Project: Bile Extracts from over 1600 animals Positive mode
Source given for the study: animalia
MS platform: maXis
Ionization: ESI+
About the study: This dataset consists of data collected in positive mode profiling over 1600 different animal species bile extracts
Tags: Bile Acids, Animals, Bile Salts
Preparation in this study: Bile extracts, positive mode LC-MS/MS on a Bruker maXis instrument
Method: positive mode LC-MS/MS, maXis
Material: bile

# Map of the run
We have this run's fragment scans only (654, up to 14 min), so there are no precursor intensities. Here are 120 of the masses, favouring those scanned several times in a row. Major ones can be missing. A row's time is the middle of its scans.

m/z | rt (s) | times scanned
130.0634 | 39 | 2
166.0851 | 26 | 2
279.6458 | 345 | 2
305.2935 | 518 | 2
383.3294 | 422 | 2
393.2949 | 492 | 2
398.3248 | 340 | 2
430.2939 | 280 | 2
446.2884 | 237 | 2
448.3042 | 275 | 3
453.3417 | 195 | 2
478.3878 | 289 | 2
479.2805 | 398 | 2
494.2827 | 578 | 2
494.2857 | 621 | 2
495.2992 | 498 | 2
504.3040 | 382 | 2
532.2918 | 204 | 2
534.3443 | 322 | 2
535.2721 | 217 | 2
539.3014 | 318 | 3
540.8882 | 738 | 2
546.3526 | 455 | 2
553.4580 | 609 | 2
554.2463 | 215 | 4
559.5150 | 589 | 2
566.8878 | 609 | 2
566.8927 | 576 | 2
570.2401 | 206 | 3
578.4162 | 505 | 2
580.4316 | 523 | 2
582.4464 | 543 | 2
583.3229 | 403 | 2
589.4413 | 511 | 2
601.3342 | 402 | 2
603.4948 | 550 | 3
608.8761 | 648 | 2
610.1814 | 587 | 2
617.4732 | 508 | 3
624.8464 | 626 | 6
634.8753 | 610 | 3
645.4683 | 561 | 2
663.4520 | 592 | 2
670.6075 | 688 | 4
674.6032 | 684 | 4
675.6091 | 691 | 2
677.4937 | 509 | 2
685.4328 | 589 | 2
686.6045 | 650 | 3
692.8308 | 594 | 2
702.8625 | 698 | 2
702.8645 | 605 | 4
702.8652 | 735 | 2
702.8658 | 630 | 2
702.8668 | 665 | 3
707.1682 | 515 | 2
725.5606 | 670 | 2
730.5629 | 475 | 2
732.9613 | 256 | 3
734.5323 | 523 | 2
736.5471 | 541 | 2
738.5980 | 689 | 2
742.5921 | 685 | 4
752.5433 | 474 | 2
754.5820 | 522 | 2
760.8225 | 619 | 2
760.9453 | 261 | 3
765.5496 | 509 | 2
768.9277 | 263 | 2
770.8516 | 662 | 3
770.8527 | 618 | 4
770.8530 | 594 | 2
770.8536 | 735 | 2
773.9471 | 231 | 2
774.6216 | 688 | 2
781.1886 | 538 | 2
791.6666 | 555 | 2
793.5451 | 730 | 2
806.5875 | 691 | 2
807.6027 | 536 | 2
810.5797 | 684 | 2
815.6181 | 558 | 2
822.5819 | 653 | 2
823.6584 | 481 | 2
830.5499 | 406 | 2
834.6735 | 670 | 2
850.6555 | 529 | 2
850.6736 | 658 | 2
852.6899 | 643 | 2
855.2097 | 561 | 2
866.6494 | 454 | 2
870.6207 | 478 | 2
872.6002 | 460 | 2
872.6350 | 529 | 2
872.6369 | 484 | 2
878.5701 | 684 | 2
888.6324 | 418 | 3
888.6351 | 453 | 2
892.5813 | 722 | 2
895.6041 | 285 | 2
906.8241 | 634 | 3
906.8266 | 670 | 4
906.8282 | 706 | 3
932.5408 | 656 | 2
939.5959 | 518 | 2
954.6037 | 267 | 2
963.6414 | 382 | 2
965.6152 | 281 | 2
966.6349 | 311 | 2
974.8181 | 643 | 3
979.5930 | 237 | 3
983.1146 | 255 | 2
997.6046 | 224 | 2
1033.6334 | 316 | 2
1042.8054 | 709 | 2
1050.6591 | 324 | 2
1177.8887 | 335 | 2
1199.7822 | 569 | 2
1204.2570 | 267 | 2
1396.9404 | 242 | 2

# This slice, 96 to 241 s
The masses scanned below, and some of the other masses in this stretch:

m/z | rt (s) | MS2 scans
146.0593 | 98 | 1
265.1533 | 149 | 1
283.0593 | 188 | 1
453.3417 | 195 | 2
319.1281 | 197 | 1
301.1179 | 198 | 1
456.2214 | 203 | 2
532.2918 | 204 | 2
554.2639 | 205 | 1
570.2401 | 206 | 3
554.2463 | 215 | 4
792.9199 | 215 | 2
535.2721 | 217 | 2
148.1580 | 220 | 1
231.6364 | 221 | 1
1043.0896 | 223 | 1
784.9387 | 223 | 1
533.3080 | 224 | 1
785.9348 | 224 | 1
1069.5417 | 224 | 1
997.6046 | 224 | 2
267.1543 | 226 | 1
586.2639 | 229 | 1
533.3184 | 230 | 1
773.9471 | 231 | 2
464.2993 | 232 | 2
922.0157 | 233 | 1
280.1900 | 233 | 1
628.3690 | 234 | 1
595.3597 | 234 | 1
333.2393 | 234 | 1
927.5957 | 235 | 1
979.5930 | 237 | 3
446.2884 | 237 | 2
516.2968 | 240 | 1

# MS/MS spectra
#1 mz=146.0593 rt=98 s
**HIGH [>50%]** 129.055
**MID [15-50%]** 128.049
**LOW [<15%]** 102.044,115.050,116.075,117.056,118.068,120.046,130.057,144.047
Composition C9H8NO+; not identified further. Some main peaks are unassigned, so the spectrum may be mixed.

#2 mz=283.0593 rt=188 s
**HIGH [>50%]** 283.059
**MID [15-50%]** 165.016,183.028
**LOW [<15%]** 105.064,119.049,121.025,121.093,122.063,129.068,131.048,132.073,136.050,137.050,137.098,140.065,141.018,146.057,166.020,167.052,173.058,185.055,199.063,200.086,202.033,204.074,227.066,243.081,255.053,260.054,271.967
Tentative composition C16H11O5+.

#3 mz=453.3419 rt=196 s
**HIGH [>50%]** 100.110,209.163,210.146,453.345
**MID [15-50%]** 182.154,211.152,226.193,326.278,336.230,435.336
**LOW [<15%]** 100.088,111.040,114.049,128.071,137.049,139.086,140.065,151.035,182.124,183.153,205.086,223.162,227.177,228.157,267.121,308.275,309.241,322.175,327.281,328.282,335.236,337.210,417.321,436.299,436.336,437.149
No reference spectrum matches. No confident formula. Small ions: 139.086 C7H11N2O+, 128.071 C6H10NO2+.

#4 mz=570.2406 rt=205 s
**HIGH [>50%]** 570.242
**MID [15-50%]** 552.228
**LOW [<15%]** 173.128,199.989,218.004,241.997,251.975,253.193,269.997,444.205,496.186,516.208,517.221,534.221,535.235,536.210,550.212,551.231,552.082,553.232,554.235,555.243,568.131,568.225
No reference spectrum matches. Tentative formulas, best first: C27H35F3N3O7+, score 0.11. Neutral losses: H2O to 552.228, 2 H2O to 534.221, 3 H2O to 516.208.

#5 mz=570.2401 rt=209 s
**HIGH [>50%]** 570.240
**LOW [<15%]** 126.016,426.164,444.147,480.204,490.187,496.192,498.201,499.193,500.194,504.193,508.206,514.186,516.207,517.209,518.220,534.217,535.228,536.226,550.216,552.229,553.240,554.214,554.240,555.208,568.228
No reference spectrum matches. No confident formula. Neutral losses: H2O to 552.229, 2 H2O to 534.217, 3 H2O to 516.207.

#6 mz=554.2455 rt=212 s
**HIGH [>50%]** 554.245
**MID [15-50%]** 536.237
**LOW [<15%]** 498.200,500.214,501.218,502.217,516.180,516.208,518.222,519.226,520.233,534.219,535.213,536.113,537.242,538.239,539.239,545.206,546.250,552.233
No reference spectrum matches. No confident formula. Neutral losses: 2 H2O to 518.222, 3 H2O to 500.214.

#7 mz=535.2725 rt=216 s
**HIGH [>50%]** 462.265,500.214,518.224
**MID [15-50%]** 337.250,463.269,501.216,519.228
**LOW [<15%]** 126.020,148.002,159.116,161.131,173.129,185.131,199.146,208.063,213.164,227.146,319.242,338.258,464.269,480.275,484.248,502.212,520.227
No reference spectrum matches. No confident formula. Small ions: 161.131 C12H17+, 159.116 C12H15+.

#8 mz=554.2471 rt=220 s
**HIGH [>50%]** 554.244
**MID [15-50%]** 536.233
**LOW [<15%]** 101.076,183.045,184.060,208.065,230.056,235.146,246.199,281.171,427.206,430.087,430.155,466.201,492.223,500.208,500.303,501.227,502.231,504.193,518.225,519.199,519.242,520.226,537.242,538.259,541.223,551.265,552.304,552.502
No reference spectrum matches. Tentative formulas, best first: C30H37FN3O4S+, score 0.10. Neutral losses: 2 H2O to 518.225.

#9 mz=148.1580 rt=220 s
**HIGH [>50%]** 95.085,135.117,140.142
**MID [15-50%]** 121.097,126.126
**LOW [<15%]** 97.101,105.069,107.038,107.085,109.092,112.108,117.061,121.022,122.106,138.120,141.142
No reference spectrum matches. No confident formula.

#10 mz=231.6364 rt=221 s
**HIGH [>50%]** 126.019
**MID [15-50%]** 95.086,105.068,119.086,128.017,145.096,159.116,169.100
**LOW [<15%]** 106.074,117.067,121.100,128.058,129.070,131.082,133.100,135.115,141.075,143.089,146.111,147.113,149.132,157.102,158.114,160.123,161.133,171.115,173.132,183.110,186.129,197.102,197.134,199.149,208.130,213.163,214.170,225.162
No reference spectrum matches. No confident formula.

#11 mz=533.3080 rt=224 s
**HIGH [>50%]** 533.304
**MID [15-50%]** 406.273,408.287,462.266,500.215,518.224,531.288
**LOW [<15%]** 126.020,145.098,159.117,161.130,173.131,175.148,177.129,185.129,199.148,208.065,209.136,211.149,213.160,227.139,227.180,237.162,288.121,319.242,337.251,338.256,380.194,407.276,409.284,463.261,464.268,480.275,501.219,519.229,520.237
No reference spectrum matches. No confident formula. Small ions: 173.131 C13H17+, 159.117 C12H15+.

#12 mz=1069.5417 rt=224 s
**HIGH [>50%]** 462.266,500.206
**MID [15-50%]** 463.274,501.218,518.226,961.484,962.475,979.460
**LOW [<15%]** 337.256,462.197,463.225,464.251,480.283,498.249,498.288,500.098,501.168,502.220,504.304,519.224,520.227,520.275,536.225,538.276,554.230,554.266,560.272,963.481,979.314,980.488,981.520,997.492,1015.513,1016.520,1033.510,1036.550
Tentative composition C52H90KN2O14S2+. This ion alone may not settle the call. (p = 0.80).
Peak formulas, by exact mass:
m/z 1015.513 C52H84KN2O11S2+ (loss of 3 H2O)
m/z 997.492 C49H84KNO13S2+•
m/z 981.520 C52H82KN2O11S+
m/z 979.460 C49H80KO13S2+ (loss of C3H10N2O)

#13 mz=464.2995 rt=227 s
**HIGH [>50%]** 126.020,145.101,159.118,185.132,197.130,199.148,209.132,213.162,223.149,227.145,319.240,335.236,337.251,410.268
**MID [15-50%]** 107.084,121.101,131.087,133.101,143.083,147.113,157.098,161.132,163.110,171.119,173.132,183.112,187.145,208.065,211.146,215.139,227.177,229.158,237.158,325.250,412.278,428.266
Likely formula C26H41NO6 ([M+H]+, ion C26H42NO6+).

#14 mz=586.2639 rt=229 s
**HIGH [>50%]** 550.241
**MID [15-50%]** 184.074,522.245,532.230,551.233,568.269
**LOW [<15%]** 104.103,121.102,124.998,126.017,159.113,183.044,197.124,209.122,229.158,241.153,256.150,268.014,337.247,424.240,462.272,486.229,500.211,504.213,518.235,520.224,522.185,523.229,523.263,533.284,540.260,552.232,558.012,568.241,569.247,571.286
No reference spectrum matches. No confident formula. Neutral losses: 2 H2O to 550.241, CH2O2 to 540.260, 3 H2O to 532.230.

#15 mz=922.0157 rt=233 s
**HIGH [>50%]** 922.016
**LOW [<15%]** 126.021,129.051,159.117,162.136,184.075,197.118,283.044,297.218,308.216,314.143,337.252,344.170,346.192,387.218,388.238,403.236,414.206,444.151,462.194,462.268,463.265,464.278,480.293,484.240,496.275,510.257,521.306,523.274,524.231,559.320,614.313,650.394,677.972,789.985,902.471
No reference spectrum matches. No confident formula.

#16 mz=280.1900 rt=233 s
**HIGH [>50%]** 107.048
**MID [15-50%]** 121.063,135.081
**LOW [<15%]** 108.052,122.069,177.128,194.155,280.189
Composition C16H26NO3+; not identified further. This scan alone may not settle the call. (p = 0.92).
Peak formulas, by exact mass:
m/z 280.189 precursor
m/z 121.063 C8H9O+
m/z 107.048 C7H7O+

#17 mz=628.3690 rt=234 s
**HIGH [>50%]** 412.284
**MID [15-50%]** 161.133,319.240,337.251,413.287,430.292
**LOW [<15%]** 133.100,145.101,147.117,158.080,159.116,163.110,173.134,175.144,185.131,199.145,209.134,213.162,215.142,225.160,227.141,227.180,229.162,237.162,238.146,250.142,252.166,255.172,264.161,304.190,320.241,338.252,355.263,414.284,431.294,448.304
Likely formula C32H53NO11 ([M+H]+, ion C32H54NO11+).

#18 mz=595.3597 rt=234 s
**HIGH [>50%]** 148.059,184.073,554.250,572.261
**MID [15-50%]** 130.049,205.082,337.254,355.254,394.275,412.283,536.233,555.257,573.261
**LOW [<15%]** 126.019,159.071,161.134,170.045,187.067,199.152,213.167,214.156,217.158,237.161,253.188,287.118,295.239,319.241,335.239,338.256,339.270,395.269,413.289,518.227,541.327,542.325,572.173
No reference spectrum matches. No confident formula. Neutral losses: 3 H2O to 541.327. Small ions: 130.049 C5H8NO3+.

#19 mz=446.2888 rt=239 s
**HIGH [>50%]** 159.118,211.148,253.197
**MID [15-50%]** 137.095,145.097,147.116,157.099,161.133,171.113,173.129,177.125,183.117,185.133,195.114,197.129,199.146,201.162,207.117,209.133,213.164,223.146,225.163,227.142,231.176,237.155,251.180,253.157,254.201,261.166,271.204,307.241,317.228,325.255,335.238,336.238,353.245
Composition C26H40NO5+; not identified further.

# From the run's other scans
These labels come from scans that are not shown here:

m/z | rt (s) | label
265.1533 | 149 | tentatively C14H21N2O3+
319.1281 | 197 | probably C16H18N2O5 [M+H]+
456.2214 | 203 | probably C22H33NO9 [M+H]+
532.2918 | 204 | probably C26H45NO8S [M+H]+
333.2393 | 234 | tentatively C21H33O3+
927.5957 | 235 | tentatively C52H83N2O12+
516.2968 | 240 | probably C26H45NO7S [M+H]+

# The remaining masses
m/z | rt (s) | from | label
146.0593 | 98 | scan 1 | probably C9H8NO+ (the spectrum may be mixed)
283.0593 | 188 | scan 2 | tentatively C16H11O5+
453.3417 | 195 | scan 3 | no label
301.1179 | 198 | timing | probably [M+H-H2O]+ of the molecule that gives 319.1281 (C16H18N2O5)
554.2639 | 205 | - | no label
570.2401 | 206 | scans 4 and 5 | no label
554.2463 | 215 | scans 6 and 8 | no label
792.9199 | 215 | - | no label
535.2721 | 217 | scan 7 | no label
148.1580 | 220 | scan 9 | no label
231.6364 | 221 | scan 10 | no label
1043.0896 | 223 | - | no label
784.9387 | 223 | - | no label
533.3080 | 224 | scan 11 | no label
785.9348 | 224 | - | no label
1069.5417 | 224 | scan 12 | tentatively C52H90KN2O14S2+
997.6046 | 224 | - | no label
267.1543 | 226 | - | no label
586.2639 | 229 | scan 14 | no label
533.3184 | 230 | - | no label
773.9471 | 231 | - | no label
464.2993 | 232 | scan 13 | probably C26H41NO6 [M+H]+
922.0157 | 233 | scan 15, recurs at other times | no label (perhaps background, or a peak's tail)
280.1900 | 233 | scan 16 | probably C16H26NO3+
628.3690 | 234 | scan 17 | probably C32H53NO11 [M+H]+
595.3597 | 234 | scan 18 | no label
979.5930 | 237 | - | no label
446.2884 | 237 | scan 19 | probably C26H40NO5+

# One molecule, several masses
- At 197 s, 2 masses probably come from one molecule, C16H18N2O5: 319.1281 [M+H]+ and 301.1179 [M+H-H2O]+.